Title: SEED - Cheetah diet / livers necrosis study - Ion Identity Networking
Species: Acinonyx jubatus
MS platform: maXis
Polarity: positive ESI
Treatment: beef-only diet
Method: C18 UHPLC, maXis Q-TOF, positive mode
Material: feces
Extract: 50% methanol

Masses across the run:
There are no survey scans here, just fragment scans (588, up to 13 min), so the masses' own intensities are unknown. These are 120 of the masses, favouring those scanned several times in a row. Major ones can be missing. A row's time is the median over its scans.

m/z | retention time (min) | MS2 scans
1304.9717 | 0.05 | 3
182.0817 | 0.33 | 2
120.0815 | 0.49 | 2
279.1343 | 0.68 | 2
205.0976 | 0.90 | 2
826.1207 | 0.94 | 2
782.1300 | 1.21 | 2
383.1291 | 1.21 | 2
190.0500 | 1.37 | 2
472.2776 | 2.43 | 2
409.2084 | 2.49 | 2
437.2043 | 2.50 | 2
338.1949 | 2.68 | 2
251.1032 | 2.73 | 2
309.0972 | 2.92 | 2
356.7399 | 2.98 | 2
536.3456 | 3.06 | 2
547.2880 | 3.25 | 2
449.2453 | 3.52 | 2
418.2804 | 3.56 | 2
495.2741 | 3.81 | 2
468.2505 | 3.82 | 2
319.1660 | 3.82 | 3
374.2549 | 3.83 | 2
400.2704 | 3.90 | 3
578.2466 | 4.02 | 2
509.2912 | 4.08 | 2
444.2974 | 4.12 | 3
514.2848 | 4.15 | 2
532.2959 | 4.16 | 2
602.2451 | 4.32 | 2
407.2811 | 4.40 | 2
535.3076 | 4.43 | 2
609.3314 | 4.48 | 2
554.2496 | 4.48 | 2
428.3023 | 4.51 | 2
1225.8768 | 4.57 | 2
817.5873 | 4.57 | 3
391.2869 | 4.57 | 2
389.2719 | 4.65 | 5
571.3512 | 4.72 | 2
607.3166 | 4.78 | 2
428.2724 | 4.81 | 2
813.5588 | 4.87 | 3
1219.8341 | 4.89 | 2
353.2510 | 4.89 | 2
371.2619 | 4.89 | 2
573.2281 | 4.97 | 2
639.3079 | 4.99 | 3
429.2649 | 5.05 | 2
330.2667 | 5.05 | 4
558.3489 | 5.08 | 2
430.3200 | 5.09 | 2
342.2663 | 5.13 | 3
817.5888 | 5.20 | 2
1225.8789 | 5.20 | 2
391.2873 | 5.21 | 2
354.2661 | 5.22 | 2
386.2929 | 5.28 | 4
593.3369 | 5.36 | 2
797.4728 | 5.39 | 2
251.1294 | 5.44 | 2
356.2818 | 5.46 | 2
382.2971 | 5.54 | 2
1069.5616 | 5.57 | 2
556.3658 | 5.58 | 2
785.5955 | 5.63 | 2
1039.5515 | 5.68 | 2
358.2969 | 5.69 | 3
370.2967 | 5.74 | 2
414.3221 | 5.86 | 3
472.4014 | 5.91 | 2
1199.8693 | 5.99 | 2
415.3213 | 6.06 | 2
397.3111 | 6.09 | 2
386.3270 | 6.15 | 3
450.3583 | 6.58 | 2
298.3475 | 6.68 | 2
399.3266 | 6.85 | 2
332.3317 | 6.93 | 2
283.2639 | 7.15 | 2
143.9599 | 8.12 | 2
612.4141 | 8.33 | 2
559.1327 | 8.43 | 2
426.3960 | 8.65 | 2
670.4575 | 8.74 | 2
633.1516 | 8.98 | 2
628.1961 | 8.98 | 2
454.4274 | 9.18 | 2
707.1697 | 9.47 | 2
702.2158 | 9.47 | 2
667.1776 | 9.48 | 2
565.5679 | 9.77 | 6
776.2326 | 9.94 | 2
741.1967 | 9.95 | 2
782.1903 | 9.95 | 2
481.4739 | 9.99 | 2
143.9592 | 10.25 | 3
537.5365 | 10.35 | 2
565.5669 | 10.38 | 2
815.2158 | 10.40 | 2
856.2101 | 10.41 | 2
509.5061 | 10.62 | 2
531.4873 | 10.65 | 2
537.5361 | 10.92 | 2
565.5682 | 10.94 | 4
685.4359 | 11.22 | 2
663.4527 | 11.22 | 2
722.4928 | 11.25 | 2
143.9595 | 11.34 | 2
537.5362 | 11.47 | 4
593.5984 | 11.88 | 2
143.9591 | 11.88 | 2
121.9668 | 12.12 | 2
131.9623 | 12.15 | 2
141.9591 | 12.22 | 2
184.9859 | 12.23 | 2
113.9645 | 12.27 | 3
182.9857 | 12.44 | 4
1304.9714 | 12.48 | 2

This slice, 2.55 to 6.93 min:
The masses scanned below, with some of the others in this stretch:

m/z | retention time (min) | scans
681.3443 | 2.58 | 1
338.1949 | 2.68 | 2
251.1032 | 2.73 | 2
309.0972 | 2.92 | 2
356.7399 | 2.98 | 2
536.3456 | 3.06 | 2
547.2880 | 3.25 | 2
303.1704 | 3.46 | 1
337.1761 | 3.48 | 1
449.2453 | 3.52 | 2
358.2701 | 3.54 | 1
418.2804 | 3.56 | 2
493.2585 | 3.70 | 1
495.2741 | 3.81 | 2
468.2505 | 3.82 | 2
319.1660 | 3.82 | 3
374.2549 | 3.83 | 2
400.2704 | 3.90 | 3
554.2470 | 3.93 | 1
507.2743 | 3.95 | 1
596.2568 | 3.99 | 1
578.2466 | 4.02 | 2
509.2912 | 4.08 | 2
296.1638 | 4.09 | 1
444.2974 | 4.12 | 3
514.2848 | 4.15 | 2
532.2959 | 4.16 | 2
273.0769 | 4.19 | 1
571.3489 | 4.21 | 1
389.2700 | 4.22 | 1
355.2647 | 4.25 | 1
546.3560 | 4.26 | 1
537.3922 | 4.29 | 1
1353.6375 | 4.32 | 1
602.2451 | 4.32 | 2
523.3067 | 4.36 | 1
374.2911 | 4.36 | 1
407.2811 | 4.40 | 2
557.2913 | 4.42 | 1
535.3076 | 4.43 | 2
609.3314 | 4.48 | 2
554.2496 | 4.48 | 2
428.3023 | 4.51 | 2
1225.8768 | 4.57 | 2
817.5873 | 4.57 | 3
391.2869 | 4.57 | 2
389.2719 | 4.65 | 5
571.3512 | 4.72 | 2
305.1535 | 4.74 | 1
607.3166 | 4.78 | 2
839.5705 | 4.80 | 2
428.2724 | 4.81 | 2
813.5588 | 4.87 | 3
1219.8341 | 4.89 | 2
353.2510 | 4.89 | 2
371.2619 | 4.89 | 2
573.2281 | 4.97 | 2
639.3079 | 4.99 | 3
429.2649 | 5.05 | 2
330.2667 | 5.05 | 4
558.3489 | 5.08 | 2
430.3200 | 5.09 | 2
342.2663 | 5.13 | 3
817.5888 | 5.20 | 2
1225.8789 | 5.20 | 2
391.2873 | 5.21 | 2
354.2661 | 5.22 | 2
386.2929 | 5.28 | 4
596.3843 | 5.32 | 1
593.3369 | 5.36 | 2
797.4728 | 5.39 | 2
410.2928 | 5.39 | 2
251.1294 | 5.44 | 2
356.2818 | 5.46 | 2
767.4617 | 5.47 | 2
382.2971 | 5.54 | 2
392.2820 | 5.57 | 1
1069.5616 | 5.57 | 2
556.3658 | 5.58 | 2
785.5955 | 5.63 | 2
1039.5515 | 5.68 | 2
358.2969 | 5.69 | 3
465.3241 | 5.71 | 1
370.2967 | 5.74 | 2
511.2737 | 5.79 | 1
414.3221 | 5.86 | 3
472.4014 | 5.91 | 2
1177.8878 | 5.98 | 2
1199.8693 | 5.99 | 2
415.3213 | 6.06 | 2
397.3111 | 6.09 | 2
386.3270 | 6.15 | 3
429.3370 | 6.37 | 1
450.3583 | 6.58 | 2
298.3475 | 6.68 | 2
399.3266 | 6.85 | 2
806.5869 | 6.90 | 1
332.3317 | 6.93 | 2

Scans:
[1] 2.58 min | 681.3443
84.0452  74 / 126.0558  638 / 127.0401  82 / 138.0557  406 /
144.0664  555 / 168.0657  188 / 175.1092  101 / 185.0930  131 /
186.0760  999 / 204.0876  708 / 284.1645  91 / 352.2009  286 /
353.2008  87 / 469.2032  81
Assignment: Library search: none. Formula: undetermined. By mass alone: 144.0664 C6H10NO3+, 84.0452 C4H6NO+.

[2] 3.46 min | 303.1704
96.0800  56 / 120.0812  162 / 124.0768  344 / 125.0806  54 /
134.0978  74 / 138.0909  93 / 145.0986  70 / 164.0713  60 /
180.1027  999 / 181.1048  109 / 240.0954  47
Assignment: Best ion formula, uncertain: C17H23N2O3+. Confidence 0.53.
Peaks: m/z 120.0812 C8H10N+; m/z 124.0768 C7H10NO+; m/z 134.0978 C9H12N+; m/z 145.0986 C6H13N2O2+; m/z 164.0713 C9H10NO2+; m/z 180.1027 C10H14NO2+

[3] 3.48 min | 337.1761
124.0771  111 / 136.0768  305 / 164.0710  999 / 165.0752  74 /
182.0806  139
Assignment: Best ion formula, uncertain: C17H25N2O5+. Confidence 0.54.
Peaks: m/z 124.0771 C7H10NO+; m/z 136.0768 C8H10NO+; m/z 164.0710 C9H10NO2+

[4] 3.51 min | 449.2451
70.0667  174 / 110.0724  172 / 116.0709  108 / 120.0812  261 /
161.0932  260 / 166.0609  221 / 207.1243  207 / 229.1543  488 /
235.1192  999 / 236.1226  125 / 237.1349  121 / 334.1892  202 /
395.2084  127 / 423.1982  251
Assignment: Probably not a sample metabolite as such: magnesium adduct ion, MgC17H37N4O8+. Confidence 0.81.

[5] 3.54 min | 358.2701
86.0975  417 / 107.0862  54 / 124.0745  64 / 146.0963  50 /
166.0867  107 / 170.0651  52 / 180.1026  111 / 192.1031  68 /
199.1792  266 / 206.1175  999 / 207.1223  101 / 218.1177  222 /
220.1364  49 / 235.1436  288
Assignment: Best ion formula, uncertain: C18H36N3O4+. Much of the strong signal is not assigned to this ion.

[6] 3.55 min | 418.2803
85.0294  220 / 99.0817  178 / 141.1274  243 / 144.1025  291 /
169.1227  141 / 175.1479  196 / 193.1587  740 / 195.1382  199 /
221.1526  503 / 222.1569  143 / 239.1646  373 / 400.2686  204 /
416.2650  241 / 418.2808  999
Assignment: Ion C21H40NO7+, likely [M+H]+ of C21H39NO7; structure open. Confidence 0.79.
Peaks: m/z 85.0294 C4H5O2+; m/z 99.0817 C6H11O+; m/z 141.1274 C9H17O+; m/z 144.1025 C7H14NO2+; m/z 169.1227 C10H17O2+; m/z 193.1587 C13H21O+; m/z 195.1382 C12H19O2+; m/z 239.1646 C14H23O3+; m/z 418.2808 C21H40NO7+ precursor

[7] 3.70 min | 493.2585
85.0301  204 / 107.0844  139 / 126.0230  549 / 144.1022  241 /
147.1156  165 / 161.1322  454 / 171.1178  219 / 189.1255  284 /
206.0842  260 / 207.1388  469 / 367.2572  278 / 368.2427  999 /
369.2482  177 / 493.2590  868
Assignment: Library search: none. Formula: undetermined. By mass alone: 171.1178 C13H15+, 85.0301 C4H5O2+.

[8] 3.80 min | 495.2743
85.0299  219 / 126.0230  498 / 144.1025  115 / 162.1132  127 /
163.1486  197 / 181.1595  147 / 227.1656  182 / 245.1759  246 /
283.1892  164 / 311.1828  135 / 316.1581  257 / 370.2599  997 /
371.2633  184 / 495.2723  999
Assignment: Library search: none. Formula: undetermined. By mass alone: 163.1486 C12H19+, 85.0299 C4H5O2+.

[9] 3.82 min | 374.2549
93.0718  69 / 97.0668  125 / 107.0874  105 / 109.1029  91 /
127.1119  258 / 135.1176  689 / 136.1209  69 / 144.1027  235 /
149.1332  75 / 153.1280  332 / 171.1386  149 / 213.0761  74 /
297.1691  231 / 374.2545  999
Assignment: Ion C19H36NO6+, likely [M+H]+ of C19H35NO6; structure open. Confidence 0.80.
Peaks: m/z 109.1029 C8H13+; m/z 127.1119 C8H15O+; m/z 135.1176 C10H15+; m/z 144.1027 C7H14NO2+; m/z 149.1332 C11H17+; m/z 153.1280 C10H17O+; m/z 171.1386 C10H19O2+; m/z 374.2545 C19H36NO6+ precursor
Chance of each structure for C19H35NO6 [M+H]+: 0.12 CCCCCC(O)C1CCC(CC(=O)OC(CC(=O)[O-])C[N+](C)(C)C)O1 (in silico); 0.88 not listed

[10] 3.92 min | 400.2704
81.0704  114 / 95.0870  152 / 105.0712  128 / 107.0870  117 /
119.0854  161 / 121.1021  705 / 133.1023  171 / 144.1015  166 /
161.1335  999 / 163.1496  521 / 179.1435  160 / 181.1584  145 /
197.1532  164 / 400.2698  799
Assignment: Best ion formula, uncertain: C21H38NO6+. Confidence 0.75.
Peaks: m/z 81.0704 C6H9+; m/z 95.0870 C7H11+; m/z 105.0712 C8H9+; m/z 107.0870 C8H11+; m/z 119.0854 C9H11+; m/z 121.1021 C9H13+; m/z 133.1023 C10H13+; m/z 161.1335 C12H17+; m/z 163.1496 C12H19+; m/z 179.1435 C12H19O+; m/z 400.2698 C21H38NO6+ precursor

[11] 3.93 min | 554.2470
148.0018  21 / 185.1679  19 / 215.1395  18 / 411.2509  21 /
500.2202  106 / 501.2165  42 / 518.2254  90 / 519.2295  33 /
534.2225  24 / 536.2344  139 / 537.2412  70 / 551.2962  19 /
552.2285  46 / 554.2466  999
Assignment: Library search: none. Formula: undetermined. Neutral losses: 2 H2O to 518.2254.

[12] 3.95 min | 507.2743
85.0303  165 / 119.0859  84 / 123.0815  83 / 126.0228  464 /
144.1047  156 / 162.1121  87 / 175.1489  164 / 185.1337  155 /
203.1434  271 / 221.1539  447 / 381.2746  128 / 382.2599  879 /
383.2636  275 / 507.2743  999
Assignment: Best ion formula, uncertain: C23H43N2O8S+. Confidence 0.51.
Peaks: m/z 119.0859 C9H11+; m/z 123.0815 C8H11O+; m/z 126.0228 C2H8NO3S+; m/z 175.1489 C13H19+; m/z 185.1337 C14H17+; m/z 203.1434 C14H19O+; m/z 221.1539 C14H21O2+; m/z 382.2599 C21H36NO5+; m/z 507.2743 C23H43N2O8S+ precursor

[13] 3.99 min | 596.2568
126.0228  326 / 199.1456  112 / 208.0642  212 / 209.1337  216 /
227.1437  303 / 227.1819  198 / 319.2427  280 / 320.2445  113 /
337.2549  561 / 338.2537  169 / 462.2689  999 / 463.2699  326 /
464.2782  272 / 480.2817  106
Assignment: [M+H]+ of C26H45NO10S2; a weak lead is 3-Sulfocholyltaurine, CC(CCC(=O)NCCS(=O)(=O)O)C1CCC2C3C(O)CC4CC(OS(=O)(=O)O)CCC4(C)C3CC(O)C12C or something close to it. Confidence 0.52. Class: Steroids and steroid derivatives.
Peaks: m/z 126.0228 C2H8NO3S+; m/z 208.0642 C7H14NO4S+; m/z 209.1337 C16H17+; m/z 227.1437 C16H19O+; m/z 227.1819 C17H23+; m/z 319.2427 C24H31+; m/z 337.2549 C24H33O+
Chance of each structure for C26H45NO10S2 [M+H]+: 0.40 3-Sulfocholyltaurine, CC(CCC(=O)NCCS(=O)(=O)O)C1CCC2C3C(O)CC4CC(OS(=O)(=O)O)CCC4(C)C3CC(O)C12C; 0.13 CC(CCC(=O)NCCS(=O)(=O)O)C1CCC2C3C(OS(=O)(=O)O)CC4CC(O)CCC4(C)C3CC(O)C12C; 0.06 CC(CCC(=O)NCCS(=O)(=O)O)C1CCC2C3C(OS(=O)(=O)O)C(O)C4CC(O)CCC4(C)C3CCC12C; 0.41 not listed

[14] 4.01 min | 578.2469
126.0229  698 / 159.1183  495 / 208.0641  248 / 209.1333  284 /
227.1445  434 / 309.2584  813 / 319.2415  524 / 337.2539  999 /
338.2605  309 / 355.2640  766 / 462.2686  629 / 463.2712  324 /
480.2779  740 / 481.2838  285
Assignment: Ion C26H44NO9S2+, likely [M+H]+ of C26H43NO9S2; structure open. This scan alone may not settle the call. Confidence 0.85.
Peaks: m/z 126.0229 C2H8NO3S+; m/z 159.1183 C12H15+; m/z 208.0641 C7H14NO4S+; m/z 209.1333 C16H17+; m/z 227.1445 C16H19O+; m/z 309.2584 C23H33+; m/z 337.2539 C24H33O+; m/z 338.2605 C24H34O+•; m/z 355.2640 C24H35O2+; m/z 463.2712 C26H39O7+
Chance of each structure for C26H43NO9S2 [M+H]+: 0.14 CC(CCC(=O)NCCS(=O)(=O)O)C1CCC2C3CCC4CC(OS(=O)(=O)O)CCC4(C)C3CC(=O)C12C (in silico); 0.86 not listed

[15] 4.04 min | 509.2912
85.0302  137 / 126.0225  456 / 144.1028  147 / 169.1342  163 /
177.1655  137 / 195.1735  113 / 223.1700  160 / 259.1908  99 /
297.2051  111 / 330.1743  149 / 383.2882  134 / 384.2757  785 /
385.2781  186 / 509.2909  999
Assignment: Ion C23H45N2O8S+, likely [M+H]+ of C23H44N2O8S; structure open. Confidence 0.89.
Peaks: m/z 126.0225 C2H8NO3S+; m/z 144.1028 C7H14NO2+; m/z 169.1342 C9H17N2O+; m/z 177.1655 C13H21+; m/z 223.1700 C14H23O2+; m/z 259.1908 C14H27O4+; m/z 297.2051 C12H29N2O6+; m/z 330.1743 C16H28NO4S+; m/z 384.2757 C21H38NO5+; m/z 509.2909 C23H45N2O8S+ precursor
Chance of each structure for C23H44N2O8S [M+H]+: 0.23 C[N+](C)(C)CC(CC(=O)[O-])OC(=O)CCCCCCCCCCCCC(=O)NCCS(=O)(=O)O (in silico); 0.77 not listed

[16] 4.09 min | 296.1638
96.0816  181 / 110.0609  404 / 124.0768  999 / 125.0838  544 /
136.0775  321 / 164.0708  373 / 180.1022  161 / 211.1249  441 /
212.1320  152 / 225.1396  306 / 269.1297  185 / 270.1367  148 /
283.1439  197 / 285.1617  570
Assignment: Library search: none. Formula: undetermined. By mass alone: 136.0775 C8H10NO+, 96.0816 C6H10N+. Possible markers: 136.0775 (tyrosine immonium).

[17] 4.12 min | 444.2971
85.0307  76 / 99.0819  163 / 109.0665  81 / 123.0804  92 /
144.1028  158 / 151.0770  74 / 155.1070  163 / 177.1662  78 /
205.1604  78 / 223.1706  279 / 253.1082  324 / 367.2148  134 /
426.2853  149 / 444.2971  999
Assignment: Best ion formula, uncertain: C23H42NO7+. Confidence 0.59.
Peaks: m/z 99.0819 C6H11O+; m/z 109.0665 C7H9O+; m/z 123.0804 C8H11O+; m/z 144.1028 C7H14NO2+; m/z 151.0770 C9H11O2+; m/z 155.1070 C9H15O2+; m/z 177.1662 C13H21+; m/z 205.1604 C14H21O+; m/z 223.1706 C14H23O2+; m/z 367.2148 C20H31O6+; m/z 426.2853 C23H40NO6+ (H2O lost); m/z 444.2971 C23H42NO7+ precursor

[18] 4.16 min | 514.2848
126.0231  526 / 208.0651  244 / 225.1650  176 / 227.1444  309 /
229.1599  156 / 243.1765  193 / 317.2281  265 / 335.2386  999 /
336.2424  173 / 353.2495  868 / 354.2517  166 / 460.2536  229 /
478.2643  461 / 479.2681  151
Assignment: [M+H]+ of C26H43NO7S; best candidate, uncertain: 7-oxo-taurodeoxycholate, CC(CCC(=O)NCCS(=O)(=O)O)C1CCC2C3C(=O)CC4CC(O)CCC4(C)C3CC(O)C12C. Confidence 0.68. Class: Steroids and steroid derivatives.
Peaks: m/z 126.0231 C2H8NO3S+; m/z 208.0651 C7H14NO4S+; m/z 225.1650 C17H21+; m/z 227.1444 C16H19O+; m/z 229.1599 C16H21O+; m/z 243.1765 C17H23O+; m/z 317.2281 C24H29+; m/z 335.2386 C24H31O+; m/z 353.2495 C24H33O2+; m/z 460.2536 C26H38NO4S+ (3 H2O lost); m/z 478.2643 C26H40NO5S+ (2 H2O lost)
Chance of each structure for C26H43NO7S [M+H]+: 0.68 7-oxo-taurodeoxycholate, CC(CCC(=O)NCCS(=O)(=O)O)C1CCC2C3C(=O)CC4CC(O)CCC4(C)C3CC(O)C12C; 0.32 not listed

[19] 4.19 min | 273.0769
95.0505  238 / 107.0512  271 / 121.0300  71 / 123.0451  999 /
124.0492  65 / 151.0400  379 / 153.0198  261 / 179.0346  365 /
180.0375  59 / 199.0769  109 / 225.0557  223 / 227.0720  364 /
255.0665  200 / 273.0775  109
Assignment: [M+H]+ of C15H12O5; best candidate, uncertain: BIDD:ER0071, O=C1c2c(O)cc(O)cc2OCC1c1ccc(O)cc1. Confidence 0.51.
Peaks: m/z 95.0505 C6H7O+; m/z 121.0300 C7H5O2+; m/z 123.0451 C7H7O2+; m/z 151.0400 C8H7O3+; m/z 153.0198 C7H5O4+; m/z 179.0346 C9H7O4+ (C6H6O lost); m/z 199.0769 C13H11O2+ (C2H2O3 lost); m/z 225.0557 C14H9O3+ (CH4O2 lost); m/z 227.0720 C14H11O3+ (CH2O2 lost); m/z 255.0665 C15H11O4+ (H2O lost); m/z 273.0775 C15H13O5+ precursor
Chance of each structure for C15H12O5 [M+H]+: 0.51 BIDD:ER0071, O=C1c2c(O)cc(O)cc2OCC1c1ccc(O)cc1; 0.18 6-Hydroxydihydrodaidzein, O=C1c2cc(O)c(O)cc2OCC1c1ccc(O)cc1; 0.05 8-Hydroxydihydrodaidzein, O=C1c2ccc(O)c(O)c2OCC1c1ccc(O)cc1; 0.04 7,8-dihydroxy-3-(4-hydroxyphenyl)-3,4-dihydrochromen-2-one, O=C1Oc2c(ccc(O)c2O)CC1c1ccc(O)cc1; 0.22 not listed

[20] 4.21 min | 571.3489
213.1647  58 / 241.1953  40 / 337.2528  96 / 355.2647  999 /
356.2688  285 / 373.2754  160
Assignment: Composition C30H51O10+; not identified further. Much of the strong signal is not assigned to this ion.

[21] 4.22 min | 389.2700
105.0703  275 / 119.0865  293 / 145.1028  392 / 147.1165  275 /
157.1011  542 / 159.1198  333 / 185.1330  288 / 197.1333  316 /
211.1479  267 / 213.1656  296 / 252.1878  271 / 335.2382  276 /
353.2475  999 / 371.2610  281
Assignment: [M+H-2H2O]+ of C24H40O6; a weak lead is 1beta-Hydroxycholic acid, CC(CCC(=O)O)C1CCC2C3C(O)CC4CC(O)CC(O)C4(C)C3CC(O)C12C or something close to it. Confidence 0.57. Class: Steroids and steroid derivatives.
Peaks: m/z 105.0703 C8H9+; m/z 119.0865 C9H11+; m/z 145.1028 C11H13+; m/z 185.1330 C14H17+; m/z 197.1333 C15H17+; m/z 213.1656 C16H21+; m/z 252.1878 C19H24+•; m/z 335.2382 C24H31O+ (3 H2O lost); m/z 353.2475 C24H33O2+ (2 H2O lost); m/z 371.2610 C24H35O3+ (H2O lost)

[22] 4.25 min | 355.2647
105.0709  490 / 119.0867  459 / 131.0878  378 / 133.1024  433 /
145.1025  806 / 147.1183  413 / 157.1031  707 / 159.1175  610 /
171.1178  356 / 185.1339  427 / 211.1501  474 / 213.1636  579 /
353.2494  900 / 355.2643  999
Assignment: Composition C24H35O2+; not identified further. May be an in-source fragment. Confidence 1.00.
Peaks: m/z 105.0709 C8H9+; m/z 119.0867 C9H11+; m/z 133.1024 C10H13+; m/z 145.1025 C11H13+; m/z 147.1183 C11H15+; m/z 157.1031 C12H13+; m/z 159.1175 C12H15+; m/z 171.1178 C13H15+; m/z 185.1339 C14H17+; m/z 211.1501 C16H19+; m/z 355.2643 C24H35O2+ precursor

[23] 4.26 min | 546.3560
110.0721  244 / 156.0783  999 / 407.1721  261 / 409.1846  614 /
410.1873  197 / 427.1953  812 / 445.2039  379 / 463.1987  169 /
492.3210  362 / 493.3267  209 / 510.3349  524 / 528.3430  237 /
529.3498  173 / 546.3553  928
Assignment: Composition C30H48N3O6+; not identified further. This scan alone may not settle the call.

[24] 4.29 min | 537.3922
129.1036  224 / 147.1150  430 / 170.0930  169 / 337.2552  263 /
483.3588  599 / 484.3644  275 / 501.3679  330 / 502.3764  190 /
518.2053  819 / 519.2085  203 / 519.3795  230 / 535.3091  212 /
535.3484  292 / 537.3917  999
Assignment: Composition C30H53N2O6+; not identified further. This scan alone may not settle the call.

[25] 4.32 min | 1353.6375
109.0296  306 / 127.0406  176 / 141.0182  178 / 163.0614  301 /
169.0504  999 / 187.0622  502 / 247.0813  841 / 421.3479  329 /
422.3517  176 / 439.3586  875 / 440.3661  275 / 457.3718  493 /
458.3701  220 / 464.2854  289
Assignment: Best ion formula, uncertain: C63H101O31+. Confidence 0.89.
Peaks: m/z 109.0296 C6H5O2+; m/z 127.0406 C6H7O3+; m/z 141.0182 C6H5O4+; m/z 163.0614 C6H11O5+; m/z 169.0504 C8H9O4+; m/z 187.0622 C8H11O5+; m/z 247.0813 C10H15O7+; m/z 421.3479 C30H45O+; m/z 439.3586 C30H47O2+; m/z 440.3661 C30H48O2+•; m/z 457.3718 C30H49O3+

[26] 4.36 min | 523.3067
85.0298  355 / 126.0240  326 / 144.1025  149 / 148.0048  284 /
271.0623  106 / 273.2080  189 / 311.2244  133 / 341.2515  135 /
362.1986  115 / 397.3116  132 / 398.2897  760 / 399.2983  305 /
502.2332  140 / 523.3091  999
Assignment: Ion C24H47N2O8S+, likely [M+H]+ of C24H46N2O8S; structure open. This scan alone may not settle the call. Confidence 0.87.
Peaks: m/z 85.0298 C4H5O2+; m/z 144.1025 C7H14NO2+; m/z 273.2080 C15H29O4+; m/z 311.2244 C18H31O4+; m/z 397.3116 C22H41N2O4+; m/z 399.2983 C23H43O3S+; m/z 523.3091 C24H47N2O8S+ precursor
Chance of each structure for C24H46N2O8S [M+H]+: 0.18 C[N+](C)(C)CC(CC(=O)[O-])OC(=O)CCCCCCCCCCCCCC(=O)NCCS(=O)(=O)O (in silico); 0.82 not listed

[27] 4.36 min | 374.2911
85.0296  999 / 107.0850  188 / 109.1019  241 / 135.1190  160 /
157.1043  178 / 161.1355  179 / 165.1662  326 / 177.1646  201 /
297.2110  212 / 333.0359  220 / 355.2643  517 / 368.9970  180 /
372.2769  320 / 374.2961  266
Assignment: Best ion formula, uncertain: C20H40NO5+.

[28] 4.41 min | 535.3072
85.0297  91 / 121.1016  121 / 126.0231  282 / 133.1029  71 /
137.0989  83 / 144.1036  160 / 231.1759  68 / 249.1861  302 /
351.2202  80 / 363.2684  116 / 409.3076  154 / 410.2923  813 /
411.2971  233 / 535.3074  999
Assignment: Ion C25H47N2O8S+, likely [M+H]+ of C25H46N2O8S; structure open. Confidence 0.81.
Peaks: m/z 85.0297 C4H5O2+; m/z 121.1016 C9H13+; m/z 126.0231 C2H8NO3S+; m/z 133.1029 C10H13+; m/z 144.1036 C7H14NO2+; m/z 231.1759 C16H23O+; m/z 249.1861 C16H25O2+; m/z 409.3076 C23H41N2O4+; m/z 410.2923 C23H40NO5+; m/z 535.3074 C25H47N2O8S+ precursor
Chance of each structure for C25H46N2O8S [M+H]+: 0.22 C[N+](C)(C)CC(CC(=O)[O-])OC(=O)CCCCCCCC=CCCCCCC(=O)NCCS(=O)(=O)O (in silico); 0.78 not listed

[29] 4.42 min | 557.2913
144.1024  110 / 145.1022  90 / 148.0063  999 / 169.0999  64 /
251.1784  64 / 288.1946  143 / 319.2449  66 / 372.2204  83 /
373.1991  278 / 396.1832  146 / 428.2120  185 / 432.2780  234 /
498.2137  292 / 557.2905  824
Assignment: Comes out with scan 28, and the two masses fit one molecule, C25H46N2O8S, as [M+H]+ there and [M+Na]+ here. The ion is then C25H46N2NaO8S+.
Peaks: m/z 144.1024 C7H14NO2+; m/z 145.1022 C11H13+; m/z 148.0063 C4H6NO3S+; m/z 288.1946 C16H27NNaO2+; m/z 396.1832 C18H31NNaO5S+; m/z 498.2137 C22H37NNaO8S+ (C3H9N lost); m/z 557.2905 C25H46N2NaO8S+ precursor

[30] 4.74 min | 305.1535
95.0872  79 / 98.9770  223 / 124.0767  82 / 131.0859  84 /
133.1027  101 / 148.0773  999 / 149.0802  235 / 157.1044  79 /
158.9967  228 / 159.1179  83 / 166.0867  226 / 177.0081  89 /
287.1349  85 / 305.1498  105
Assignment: Best ion formula, uncertain: C21H21O2+. May be an in-source fragment. Much of the strong signal is not assigned to this ion.

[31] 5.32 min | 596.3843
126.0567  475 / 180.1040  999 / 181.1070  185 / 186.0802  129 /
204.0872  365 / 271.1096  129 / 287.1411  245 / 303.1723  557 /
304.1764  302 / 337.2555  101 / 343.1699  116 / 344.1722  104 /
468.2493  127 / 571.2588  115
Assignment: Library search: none. Formula: undetermined. By mass alone: 126.0567 C6H8NO2+.

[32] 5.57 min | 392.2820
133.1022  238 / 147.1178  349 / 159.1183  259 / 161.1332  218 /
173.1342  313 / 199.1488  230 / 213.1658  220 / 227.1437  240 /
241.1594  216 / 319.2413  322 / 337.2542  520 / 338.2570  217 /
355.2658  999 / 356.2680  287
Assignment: Best ion formula, uncertain: C23H38NO4+. The call may need more than this one scan. Confidence 0.55.
Peaks: m/z 133.1022 C10H13+; m/z 147.1178 C11H15+; m/z 159.1183 C12H15+; m/z 161.1332 C12H17+; m/z 173.1342 C13H17+; m/z 199.1488 C15H19+; m/z 213.1658 C16H21+

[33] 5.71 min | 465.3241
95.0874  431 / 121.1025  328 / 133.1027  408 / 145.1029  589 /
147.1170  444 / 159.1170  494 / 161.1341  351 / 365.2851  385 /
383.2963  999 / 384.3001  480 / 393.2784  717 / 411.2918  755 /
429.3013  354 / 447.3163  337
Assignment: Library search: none. Ranked ion formulas (unconfirmed): C28H41N4O2+, score 0.11. Neutral losses: H2O to 447.3163, 3 H2O to 411.2918. By mass alone: 161.1341 C12H17+, 145.1029 C11H13+, 133.1027 C10H13+, 121.1025 C9H13+.

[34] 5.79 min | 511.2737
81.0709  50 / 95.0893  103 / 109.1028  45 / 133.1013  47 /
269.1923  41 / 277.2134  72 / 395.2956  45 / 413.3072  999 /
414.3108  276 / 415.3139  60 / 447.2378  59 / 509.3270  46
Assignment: Best ion formula, uncertain: C27H43O7S+. Confidence 0.63.
Peaks: m/z 81.0709 C6H9+; m/z 109.1028 C8H13+; m/z 133.1013 C10H13+; m/z 269.1923 C19H25O+; m/z 413.3072 C27H41O3+ (H2O4S lost); m/z 447.2378 C25H35O7+

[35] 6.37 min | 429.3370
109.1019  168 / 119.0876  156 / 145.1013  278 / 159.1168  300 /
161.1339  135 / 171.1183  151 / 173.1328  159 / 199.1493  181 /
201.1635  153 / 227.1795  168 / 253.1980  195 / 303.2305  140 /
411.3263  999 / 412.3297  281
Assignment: [M+H-2H2O]+ of C28H48O5; a weak lead is CC(CCCC(C)C1CCC2C3C(O)CC4CC(O)CCC4(C)C3CC(O)C12C)CC(=O)O or something close to it. Confidence 0.51.
Peaks: m/z 109.1019 C8H13+; m/z 145.1013 C11H13+; m/z 159.1168 C12H15+; m/z 161.1339 C12H17+; m/z 171.1183 C13H15+; m/z 173.1328 C13H17+; m/z 199.1493 C15H19+; m/z 227.1795 C17H23+; m/z 253.1980 C19H25+; m/z 411.3263 C28H43O2+ (H2O lost)

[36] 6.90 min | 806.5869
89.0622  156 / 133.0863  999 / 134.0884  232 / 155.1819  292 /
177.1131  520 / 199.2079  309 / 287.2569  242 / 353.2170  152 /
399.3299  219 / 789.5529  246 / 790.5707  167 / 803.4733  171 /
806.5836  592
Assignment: Ion C39H84NO15+, likely [M+NH4]+ of C39H80O15; structure open. Confidence 0.87. Class: Organooxygen compounds.
Peaks: m/z 133.0863 C6H13O3+; m/z 177.1131 C8H17O4+; m/z 199.2079 C13H27O+; m/z 399.3299 C27H43O2+; m/z 806.5836 C39H84NO15+ precursor
Chance of each structure for C39H80O15 [M+NH4]+: 0.47 CCCCCCCCCCCOCCOCCOCCOCCOCCOCCOCCOCCOCCOCCOCCOCCOCCOCCO; 0.53 not listed

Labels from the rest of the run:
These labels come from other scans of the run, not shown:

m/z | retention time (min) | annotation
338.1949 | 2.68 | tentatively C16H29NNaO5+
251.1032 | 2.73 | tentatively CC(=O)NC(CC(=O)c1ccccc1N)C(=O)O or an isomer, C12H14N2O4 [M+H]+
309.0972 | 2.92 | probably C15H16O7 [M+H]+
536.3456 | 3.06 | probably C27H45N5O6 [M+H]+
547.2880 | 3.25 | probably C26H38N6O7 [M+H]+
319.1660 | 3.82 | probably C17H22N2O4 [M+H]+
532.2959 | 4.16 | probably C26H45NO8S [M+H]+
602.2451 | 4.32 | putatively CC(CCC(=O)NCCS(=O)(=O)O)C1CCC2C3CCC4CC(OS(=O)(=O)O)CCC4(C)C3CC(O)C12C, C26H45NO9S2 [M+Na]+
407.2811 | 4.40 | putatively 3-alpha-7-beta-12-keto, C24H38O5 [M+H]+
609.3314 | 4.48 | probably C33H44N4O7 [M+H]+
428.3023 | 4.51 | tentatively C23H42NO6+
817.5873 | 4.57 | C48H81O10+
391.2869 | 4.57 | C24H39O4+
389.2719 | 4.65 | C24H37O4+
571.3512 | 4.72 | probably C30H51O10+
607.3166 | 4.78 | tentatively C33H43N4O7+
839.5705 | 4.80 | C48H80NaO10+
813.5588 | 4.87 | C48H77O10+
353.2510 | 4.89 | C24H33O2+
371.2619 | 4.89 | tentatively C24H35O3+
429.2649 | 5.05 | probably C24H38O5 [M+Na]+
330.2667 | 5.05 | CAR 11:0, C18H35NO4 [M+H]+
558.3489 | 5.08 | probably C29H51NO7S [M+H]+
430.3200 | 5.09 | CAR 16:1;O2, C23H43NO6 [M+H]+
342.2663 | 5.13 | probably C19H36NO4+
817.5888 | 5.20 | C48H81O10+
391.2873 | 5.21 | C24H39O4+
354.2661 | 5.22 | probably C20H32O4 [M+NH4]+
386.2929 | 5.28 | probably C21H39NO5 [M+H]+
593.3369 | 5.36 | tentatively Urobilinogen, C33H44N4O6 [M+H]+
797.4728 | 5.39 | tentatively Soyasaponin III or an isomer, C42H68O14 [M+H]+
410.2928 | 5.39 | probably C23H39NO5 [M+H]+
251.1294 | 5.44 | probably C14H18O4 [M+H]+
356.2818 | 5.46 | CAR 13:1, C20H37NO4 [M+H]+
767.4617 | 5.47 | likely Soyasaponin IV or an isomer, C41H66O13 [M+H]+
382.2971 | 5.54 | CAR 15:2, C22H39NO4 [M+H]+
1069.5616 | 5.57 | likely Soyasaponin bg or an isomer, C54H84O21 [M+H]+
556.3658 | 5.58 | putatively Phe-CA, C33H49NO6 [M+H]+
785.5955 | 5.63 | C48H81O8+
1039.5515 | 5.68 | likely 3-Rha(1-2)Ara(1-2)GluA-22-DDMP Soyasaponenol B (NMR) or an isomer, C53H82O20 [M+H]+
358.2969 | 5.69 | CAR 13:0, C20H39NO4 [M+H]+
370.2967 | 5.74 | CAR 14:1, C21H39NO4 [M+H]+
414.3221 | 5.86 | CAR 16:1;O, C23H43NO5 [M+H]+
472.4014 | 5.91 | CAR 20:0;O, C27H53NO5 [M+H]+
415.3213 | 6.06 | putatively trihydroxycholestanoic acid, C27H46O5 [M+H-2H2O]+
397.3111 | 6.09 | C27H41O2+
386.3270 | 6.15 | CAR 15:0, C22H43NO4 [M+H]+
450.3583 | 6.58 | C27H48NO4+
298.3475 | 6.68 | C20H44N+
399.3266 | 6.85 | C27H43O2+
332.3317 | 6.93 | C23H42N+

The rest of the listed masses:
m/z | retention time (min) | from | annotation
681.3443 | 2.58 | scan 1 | no label
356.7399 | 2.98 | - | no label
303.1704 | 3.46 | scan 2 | tentatively C17H23N2O3+
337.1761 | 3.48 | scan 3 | tentatively C17H25N2O5+
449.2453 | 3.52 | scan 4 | probably a magnesium adduct ion
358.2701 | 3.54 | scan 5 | tentatively C18H36N3O4+ (the spectrum may be mixed)
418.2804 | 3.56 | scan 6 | probably C21H39NO7 [M+H]+
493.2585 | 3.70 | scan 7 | no label
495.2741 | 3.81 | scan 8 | no label
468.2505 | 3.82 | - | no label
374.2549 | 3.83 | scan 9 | probably C19H35NO6 [M+H]+
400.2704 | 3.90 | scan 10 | tentatively C21H38NO6+
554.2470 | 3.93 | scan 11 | no label
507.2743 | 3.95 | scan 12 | tentatively C23H43N2O8S+
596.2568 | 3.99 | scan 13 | tentatively 3-Sulfocholyltaurine or an isomer, C26H45NO10S2 [M+H]+
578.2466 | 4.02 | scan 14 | probably C26H43NO9S2 [M+H]+
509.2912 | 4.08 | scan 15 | probably C23H44N2O8S [M+H]+
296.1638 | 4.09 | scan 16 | no label
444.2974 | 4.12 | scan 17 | tentatively C23H42NO7+
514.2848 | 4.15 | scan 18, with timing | tentatively 7-oxo-taurodeoxycholate, C26H43NO7S [M+H]+, though it may just be [M+H-H2O]+ of the molecule that gives 532.2959 (C26H45NO8S)
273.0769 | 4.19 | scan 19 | tentatively BIDD:ER0071, C15H12O5 [M+H]+
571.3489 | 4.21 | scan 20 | probably C30H51O10+ (the spectrum may be mixed)
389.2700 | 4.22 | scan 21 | tentatively 1beta-Hydroxycholic acid or an isomer, C24H40O6 [M+H-2H2O]+
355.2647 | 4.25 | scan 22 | C24H35O2+
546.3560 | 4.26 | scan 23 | probably C30H48N3O6+
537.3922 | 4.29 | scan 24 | probably C30H53N2O6+
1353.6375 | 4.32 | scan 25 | tentatively C63H101O31+
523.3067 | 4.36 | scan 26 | probably C24H46N2O8S [M+H]+
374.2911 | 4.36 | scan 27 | tentatively C20H40NO5+
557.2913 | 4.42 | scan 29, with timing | probably [M+Na]+ of the molecule that gives 535.3076 (C25H46N2O8S)
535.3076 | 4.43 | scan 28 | probably C25H46N2O8S [M+H]+
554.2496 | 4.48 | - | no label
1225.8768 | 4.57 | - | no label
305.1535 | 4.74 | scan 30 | tentatively C21H21O2+ (the spectrum may be mixed)
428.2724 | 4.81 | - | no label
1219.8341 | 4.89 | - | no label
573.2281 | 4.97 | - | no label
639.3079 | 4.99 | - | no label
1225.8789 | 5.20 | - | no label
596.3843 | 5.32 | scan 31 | no label
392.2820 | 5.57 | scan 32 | tentatively C23H38NO4+
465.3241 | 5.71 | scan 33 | no label
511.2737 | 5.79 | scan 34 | tentatively C27H43O7S+
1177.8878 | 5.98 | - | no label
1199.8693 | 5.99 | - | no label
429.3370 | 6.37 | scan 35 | tentatively CC(CCCC(C)C1CCC2C3C(O)CC4CC(O)CCC4(C)C3CC(O)C12C)CC(=O)O or an isomer, C28H48O5 [M+H-2H2O]+
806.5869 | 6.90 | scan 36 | probably C39H80O15 [M+NH4]+

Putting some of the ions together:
- At 4.43 min, 2 masses probably come from one molecule, C25H46N2O8S: 535.3076 [M+H]+ and 557.2913 [M+Na]+.